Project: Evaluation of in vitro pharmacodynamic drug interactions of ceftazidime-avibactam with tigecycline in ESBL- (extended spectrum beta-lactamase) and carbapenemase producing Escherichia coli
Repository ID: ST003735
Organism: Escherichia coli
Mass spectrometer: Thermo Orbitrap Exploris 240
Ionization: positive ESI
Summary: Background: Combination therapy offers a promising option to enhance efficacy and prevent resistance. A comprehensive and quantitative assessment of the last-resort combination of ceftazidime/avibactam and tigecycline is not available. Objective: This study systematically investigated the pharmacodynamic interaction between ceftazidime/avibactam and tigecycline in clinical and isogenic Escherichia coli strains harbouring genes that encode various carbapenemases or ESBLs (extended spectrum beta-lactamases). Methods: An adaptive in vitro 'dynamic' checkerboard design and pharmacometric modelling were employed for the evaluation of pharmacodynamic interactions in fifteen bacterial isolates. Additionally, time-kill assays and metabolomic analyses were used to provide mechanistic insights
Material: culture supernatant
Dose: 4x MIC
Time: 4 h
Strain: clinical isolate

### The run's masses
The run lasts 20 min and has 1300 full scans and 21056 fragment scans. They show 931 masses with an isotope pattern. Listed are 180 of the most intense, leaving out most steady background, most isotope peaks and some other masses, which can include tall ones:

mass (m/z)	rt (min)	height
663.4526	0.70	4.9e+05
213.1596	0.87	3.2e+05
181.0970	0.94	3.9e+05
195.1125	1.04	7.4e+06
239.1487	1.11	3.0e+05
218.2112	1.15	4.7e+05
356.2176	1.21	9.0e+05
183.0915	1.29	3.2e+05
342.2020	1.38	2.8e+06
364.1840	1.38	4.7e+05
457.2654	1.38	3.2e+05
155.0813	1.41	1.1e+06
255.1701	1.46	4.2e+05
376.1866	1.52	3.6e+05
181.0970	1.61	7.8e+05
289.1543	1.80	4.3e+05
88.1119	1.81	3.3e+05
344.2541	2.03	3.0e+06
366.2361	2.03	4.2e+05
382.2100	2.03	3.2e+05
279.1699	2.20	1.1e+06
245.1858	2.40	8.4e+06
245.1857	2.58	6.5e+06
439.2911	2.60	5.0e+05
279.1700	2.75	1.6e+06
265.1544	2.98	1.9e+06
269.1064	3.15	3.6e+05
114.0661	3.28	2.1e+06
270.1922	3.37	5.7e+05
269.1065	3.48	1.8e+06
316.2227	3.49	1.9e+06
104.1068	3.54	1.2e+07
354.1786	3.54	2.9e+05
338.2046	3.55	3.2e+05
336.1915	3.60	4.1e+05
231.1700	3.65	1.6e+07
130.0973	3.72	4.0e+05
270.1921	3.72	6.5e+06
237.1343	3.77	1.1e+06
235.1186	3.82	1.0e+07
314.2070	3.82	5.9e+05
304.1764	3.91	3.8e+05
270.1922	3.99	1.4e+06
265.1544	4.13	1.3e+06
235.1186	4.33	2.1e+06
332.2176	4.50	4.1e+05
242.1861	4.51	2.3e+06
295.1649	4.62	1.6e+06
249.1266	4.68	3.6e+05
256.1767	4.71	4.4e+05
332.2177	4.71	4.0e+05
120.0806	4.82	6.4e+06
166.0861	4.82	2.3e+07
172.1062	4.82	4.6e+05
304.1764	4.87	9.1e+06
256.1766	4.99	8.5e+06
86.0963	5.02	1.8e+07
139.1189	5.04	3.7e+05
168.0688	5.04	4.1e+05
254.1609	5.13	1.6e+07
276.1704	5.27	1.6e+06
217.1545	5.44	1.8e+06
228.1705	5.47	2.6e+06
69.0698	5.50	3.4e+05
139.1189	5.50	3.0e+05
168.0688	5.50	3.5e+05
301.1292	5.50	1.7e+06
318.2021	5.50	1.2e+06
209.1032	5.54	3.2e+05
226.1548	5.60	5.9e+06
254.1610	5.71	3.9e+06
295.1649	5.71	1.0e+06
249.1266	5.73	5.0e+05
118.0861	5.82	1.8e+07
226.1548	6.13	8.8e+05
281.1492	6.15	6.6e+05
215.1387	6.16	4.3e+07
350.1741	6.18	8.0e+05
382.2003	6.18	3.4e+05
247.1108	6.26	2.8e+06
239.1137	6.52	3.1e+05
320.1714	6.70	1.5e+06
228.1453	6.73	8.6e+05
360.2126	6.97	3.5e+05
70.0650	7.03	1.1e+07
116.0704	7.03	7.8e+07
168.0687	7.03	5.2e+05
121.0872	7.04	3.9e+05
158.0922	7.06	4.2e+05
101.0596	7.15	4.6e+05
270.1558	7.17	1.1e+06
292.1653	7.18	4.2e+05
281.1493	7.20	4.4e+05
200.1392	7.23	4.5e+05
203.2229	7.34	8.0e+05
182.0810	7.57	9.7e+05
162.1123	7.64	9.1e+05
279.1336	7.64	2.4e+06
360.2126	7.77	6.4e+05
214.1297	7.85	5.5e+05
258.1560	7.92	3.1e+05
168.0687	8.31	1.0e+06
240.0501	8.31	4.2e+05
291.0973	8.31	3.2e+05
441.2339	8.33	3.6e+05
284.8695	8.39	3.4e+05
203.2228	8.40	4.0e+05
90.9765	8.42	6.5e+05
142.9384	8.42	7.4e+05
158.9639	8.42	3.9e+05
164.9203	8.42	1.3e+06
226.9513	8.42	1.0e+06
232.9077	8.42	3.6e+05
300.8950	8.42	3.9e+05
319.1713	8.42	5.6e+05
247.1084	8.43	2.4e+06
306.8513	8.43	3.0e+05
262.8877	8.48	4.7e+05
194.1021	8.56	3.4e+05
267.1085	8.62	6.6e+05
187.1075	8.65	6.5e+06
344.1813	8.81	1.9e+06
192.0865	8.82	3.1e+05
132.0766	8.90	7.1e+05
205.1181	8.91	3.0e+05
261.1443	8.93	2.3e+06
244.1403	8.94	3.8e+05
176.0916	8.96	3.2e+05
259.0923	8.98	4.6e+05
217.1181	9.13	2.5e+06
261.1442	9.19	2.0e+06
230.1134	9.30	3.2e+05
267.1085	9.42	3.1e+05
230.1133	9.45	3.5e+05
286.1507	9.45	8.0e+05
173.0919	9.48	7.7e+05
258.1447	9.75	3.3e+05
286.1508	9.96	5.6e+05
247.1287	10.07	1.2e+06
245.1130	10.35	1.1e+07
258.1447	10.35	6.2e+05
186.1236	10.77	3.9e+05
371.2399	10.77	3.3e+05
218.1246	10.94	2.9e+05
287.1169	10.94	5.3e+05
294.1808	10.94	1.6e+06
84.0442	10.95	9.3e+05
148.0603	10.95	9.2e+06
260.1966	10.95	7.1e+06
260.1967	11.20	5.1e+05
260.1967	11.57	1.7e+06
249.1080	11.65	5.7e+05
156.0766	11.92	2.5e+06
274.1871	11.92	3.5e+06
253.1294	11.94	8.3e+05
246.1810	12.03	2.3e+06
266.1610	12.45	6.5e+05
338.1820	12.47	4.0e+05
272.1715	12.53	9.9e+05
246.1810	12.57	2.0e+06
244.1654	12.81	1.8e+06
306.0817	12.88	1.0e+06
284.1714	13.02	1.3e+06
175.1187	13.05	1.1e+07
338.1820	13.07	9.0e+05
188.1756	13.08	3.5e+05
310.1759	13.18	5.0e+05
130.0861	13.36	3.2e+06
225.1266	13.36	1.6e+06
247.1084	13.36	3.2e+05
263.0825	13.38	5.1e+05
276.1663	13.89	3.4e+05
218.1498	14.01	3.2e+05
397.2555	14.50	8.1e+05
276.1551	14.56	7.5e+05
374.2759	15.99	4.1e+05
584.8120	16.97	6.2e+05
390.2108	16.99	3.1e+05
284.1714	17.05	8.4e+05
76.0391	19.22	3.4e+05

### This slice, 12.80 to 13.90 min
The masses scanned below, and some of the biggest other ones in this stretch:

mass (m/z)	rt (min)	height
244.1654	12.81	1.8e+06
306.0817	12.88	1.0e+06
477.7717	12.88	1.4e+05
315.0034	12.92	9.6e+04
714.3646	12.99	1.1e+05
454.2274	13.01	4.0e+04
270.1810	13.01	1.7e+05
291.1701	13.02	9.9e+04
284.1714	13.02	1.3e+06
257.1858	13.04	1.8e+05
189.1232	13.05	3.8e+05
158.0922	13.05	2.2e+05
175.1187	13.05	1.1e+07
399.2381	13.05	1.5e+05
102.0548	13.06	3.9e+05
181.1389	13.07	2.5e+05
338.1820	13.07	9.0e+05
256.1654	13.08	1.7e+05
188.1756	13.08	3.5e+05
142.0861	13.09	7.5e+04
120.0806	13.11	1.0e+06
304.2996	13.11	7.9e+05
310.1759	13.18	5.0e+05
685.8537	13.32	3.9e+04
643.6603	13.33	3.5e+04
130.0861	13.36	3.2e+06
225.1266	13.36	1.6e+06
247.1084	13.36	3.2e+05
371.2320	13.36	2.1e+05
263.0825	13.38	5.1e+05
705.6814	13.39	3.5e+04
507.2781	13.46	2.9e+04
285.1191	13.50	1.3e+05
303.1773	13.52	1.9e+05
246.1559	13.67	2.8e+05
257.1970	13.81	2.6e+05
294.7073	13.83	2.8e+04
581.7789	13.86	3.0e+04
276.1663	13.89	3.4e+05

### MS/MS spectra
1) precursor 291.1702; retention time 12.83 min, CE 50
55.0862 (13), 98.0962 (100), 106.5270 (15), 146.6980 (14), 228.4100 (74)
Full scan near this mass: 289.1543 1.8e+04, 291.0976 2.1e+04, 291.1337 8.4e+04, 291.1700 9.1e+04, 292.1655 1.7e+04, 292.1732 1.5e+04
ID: Ion formula C16H23N2O3+; adduct and structure open. A better scan would help confirm this. Some main peaks are unassigned, so the spectrum may be mixed. The spectrum may be mixed.

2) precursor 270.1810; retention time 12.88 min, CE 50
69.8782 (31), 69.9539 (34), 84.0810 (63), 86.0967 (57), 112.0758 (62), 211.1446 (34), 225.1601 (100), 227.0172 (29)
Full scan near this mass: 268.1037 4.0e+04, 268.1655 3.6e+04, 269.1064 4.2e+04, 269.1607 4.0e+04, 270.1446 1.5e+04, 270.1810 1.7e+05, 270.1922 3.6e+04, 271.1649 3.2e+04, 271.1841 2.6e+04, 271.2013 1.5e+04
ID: Tentative composition C13H24N3O3+. (p = 0.58).
Assigned peaks:
  84.0810 C5H10N+ (C8H14N2O3 lost)
  86.0967 C5H12N+ (C8H12N2O3 lost)
  112.0758 C6H10NO+ (C7H14N2O2 lost)
  211.1446 C11H19N2O2+ (C2H5NO lost)
  225.1601 C12H21N2O2+ (CH3NO lost)

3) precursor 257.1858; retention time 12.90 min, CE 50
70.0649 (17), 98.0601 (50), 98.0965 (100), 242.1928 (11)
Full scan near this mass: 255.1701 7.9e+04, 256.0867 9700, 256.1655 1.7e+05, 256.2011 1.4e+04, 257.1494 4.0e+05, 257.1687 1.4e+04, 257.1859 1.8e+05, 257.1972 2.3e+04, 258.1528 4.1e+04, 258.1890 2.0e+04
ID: Tentative composition C13H25N2O3+. (p = 0.83) The spectrum may be mixed.
Assigned peaks:
  70.0649 C4H8N+ (C9H17NO3 lost)
  98.0601 C5H8NO+ (C8H17NO2 lost)
  98.0965 C6H12N+ (C7H13NO3 lost)

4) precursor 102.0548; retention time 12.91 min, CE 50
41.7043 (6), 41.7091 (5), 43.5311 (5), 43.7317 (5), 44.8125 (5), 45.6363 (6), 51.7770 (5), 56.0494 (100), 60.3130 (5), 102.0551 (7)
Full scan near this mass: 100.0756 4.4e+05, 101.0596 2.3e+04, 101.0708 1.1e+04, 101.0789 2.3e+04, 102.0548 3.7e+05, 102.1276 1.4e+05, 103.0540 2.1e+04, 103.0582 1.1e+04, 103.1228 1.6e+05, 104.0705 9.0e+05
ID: C4H8NO2+; most likely C4H7NO2 as [M+H]+. No structure assigned. A better scan would help confirm this. (p = 0.73).
Assigned peaks:
  56.0494 C3H6N+ (CH2O2 lost)
  102.0551 precursor

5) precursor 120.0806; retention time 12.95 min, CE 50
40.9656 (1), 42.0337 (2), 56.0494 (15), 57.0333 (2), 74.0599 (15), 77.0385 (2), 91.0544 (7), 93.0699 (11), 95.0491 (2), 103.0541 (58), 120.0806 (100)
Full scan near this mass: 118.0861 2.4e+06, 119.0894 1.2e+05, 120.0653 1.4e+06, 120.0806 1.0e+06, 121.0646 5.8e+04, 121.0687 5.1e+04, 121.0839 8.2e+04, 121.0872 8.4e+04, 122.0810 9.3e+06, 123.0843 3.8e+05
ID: Ion formula C8H10N+; adduct and structure open. May be an in-source fragment. (p = 1.00).
Assigned peaks:
  56.0494 C3H6N+ (C5H4 lost)
  91.0544 C7H7+ (CH3N lost)
  93.0699 C7H9+ (HCN lost)
  103.0541 C8H7+ (NH3 lost)
  120.0806 precursor

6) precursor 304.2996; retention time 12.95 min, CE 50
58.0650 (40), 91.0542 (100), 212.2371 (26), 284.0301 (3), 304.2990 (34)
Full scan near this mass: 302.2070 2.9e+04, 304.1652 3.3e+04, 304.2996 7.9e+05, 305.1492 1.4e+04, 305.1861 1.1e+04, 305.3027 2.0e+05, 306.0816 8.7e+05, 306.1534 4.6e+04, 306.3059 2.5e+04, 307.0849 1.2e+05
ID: Benzododecinium, CCCCCCCCCCCC[N+](C)(C)Cc1ccccc1 or a close isomer (C21H38N, [M]+). (p = 0.97).
Assigned peaks:
  58.0650 C3H8N+
  91.0542 C7H7+
  212.2371 C14H30N+ (C7H8 lost)
  304.2990 precursor

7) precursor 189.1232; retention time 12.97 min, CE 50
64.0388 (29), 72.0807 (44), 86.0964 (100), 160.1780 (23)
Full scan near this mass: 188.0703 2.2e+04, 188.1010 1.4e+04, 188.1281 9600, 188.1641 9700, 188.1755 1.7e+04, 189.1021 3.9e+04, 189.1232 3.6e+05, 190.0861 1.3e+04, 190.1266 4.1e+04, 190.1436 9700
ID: Ion formula C8H17N2O3+; adduct and structure open. (p = 1.00).
Assigned peaks:
  64.0388 CH6NO2+ (C7H11NO lost)
  72.0807 C4H10N+ (C4H7NO3 lost)
  86.0964 C5H12N+ (C3H5NO3 lost)

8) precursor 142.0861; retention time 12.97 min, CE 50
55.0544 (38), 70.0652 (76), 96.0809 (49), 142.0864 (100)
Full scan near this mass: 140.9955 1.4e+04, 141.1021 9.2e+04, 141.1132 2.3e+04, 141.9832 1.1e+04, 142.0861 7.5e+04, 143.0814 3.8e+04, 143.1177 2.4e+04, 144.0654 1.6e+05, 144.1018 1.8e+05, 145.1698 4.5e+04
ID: Ion formula C7H12NO2+; adduct and structure open. (p = 0.99).
Assigned peaks:
  55.0544 C4H7+ (C3H5NO2 lost)
  70.0652 C4H8N+ (C3H4O2 lost)
  96.0809 C6H10N+ (CH2O2 lost)
  142.0864 precursor

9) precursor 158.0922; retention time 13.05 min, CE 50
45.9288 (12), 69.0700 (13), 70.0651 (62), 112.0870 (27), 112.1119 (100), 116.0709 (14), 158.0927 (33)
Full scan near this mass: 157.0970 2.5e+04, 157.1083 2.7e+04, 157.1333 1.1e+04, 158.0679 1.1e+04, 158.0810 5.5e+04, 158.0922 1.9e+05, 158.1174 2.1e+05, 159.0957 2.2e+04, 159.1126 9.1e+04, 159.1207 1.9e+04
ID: C6H12N3O2+; most likely C6H11N3O2 as [M+H]+. No structure assigned. (p = 0.94) Likely class: Carboxylic acids and derivatives. The spectrum may be mixed.
Assigned peaks:
  69.0700 C5H9+ (CH3N3O2 lost)
  70.0651 C4H8N+ (C2H4N2O2 lost)
  112.0870 C5H10N3+ (CH2O2 lost)
  116.0709 C5H10NO2+ (CH2N2 lost)
  158.0927 precursor

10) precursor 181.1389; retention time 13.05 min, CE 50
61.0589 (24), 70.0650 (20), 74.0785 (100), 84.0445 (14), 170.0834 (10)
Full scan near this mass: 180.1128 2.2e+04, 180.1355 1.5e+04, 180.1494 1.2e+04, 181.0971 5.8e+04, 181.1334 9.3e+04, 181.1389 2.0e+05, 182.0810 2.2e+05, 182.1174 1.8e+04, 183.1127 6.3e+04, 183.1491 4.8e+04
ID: No confident match or formula.

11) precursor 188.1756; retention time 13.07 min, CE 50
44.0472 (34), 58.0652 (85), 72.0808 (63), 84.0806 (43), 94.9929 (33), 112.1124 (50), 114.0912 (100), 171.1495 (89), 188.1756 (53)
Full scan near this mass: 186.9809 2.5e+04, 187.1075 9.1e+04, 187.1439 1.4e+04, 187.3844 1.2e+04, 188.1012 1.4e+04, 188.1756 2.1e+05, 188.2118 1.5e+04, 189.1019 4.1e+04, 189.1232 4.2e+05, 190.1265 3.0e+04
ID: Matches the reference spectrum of N8-Acetylspermidine. Formula C9H21N3O, ion [M+H]+, structure CC(O)=NCCCCNCCCN.
Assigned peaks:
  58.0652 C3H8N+ (C6H14N2O lost)
  72.0808 C4H10N+ (C5H12N2O lost)
  84.0806 C5H10N+ (C4H12N2O lost)
  112.1124 C7H14N+ (C2H8N2O lost)
  114.0912 C6H12NO+ (C3H10N2 lost)
  171.1495 C9H19N2O+ (NH3 lost)
  188.1756 precursor

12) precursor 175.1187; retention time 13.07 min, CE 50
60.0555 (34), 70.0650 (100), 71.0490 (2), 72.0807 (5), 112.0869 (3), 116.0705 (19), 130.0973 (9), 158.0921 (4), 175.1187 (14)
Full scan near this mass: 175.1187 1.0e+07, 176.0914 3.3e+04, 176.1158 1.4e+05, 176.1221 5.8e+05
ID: Level 2: Arginine | C6H14N4O2 | [M+H]+ | N=C(N)NCCCC(N)C(=O)O.
Assigned peaks:
  70.0650 C4H8N+ (C2H7N3O2 lost)
  71.0490 C4H7O+ (C2H8N4O lost)
  72.0807 C4H10N+ (C2H5N3O2 lost)
  112.0869 C5H10N3+ (CH5NO2 lost)
  116.0705 C5H10NO2+ (CH5N3 lost)
  130.0973 C5H12N3O+ (CH3NO lost)
  158.0921 C6H12N3O2+ (NH3 lost)
  175.1187 precursor

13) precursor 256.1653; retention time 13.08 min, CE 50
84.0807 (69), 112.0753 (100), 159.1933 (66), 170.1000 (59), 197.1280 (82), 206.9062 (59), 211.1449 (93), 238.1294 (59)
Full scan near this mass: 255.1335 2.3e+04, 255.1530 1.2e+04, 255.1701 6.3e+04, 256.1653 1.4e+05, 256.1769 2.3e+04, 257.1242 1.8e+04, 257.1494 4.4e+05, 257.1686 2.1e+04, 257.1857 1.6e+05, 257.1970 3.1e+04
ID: Tentative composition C12H22N3O3+. A better scan would help confirm this. (p = 0.81).
Assigned peaks:
  84.0807 C5H10N+ (C7H12N2O3 lost)
  112.0753 C6H10NO+ (C6H12N2O2 lost)
  197.1280 C10H17N2O2+ (C2H5NO lost)
  211.1449 C11H19N2O2+ (CH3NO lost)

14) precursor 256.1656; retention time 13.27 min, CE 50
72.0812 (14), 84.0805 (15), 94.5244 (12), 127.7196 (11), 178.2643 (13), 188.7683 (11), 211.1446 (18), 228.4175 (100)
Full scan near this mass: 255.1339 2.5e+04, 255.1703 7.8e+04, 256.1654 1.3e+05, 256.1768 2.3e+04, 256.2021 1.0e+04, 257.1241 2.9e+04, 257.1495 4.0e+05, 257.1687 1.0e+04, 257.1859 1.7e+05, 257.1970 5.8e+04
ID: Tentative composition C12H22N3O3+. Some main peaks are unassigned, so the spectrum may be mixed.

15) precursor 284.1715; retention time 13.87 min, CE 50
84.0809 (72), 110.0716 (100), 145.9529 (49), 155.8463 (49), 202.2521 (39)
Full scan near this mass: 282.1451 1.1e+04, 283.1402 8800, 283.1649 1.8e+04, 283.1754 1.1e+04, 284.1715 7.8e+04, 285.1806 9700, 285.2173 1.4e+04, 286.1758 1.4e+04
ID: C12H22N5O3+; most likely C12H21N5O3 as [M+H]+. No structure assigned. (p = 0.72).
Assigned peaks:
  84.0809 C5H10N+
  110.0716 C5H8N3+ (C7H14N2O3 lost)
Ranked candidates for C12H21N5O3 [M+H]+:
  Histidinyl-Lysine, NCCCCC(NC(=O)C(N)Cc1c[nH]cn1)C(=O)O (0.45)
  lysylhistidine, NCCCCC(N)C(=O)NC(Cc1cnc[nH]1)C(=O)O (0.07)
  something else (0.48)

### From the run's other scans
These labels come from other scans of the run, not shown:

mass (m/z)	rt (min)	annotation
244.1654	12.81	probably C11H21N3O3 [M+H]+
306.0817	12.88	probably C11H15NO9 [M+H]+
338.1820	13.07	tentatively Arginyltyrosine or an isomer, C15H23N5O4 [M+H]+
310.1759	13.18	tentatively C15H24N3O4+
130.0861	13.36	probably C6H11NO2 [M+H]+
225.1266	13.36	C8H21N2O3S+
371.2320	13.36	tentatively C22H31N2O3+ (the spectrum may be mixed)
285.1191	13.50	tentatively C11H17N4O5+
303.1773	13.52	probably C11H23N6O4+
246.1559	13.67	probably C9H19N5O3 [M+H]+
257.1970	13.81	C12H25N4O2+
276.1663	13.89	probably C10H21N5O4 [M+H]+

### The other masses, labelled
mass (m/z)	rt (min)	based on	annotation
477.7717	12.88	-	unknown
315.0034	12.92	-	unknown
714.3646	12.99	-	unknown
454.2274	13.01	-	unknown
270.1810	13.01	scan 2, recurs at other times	tentatively C13H24N3O3+ (perhaps background, or a peak's tail)
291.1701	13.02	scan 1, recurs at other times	probably C16H23N2O3+ (the spectrum may be mixed) (perhaps background, or a peak's tail)
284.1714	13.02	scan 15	probably C12H21N5O3 [M+H]+
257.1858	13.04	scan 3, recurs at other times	tentatively C13H25N2O3+ (the spectrum may be mixed) (perhaps background, or a peak's tail)
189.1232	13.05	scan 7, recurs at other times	C8H17N2O3+ (perhaps background, or a peak's tail)
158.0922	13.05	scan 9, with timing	probably [M+H-NH3]+ of the molecule that gives 175.1187 (putatively Arginine)
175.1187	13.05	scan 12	putatively Arginine, C6H14N4O2 [M+H]+
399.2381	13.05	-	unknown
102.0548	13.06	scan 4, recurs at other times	probably C4H7NO2 [M+H]+ (perhaps background, or a peak's tail)
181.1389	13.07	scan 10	unknown
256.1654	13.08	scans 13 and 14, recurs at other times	tentatively C12H22N3O3+ (perhaps background, or a peak's tail)
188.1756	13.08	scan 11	putatively N8-Acetylspermidine, C9H21N3O [M+H]+
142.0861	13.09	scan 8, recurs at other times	C7H12NO2+ (perhaps background, or a peak's tail)
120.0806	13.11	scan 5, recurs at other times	C8H10N+ (perhaps background, or a peak's tail)
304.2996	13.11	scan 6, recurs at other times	Benzododecinium or an isomer, C21H38N [M]+, usually a lab contaminant (perhaps background, or a peak's tail)
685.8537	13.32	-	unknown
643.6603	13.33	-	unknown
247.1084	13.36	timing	probably [M+Na]+ of the molecule that gives 225.1266 (C8H20N2O3S)
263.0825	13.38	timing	probably [M+K]+ of the molecule that gives 225.1266 (C8H20N2O3S)
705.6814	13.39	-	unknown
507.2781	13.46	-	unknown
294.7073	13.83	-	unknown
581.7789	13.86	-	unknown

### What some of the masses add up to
- At 13.05 min, 2 masses probably come from one molecule, putatively Arginine (C6H14N4O2): 175.1187 [M+H]+ and 158.0922 [M+H-NH3]+.
- At 13.36 min, 3 masses probably come from one molecule, C8H20N2O3S: 225.1266 [M+H]+, 247.1084 [M+Na]+ and 263.0825 [M+K]+.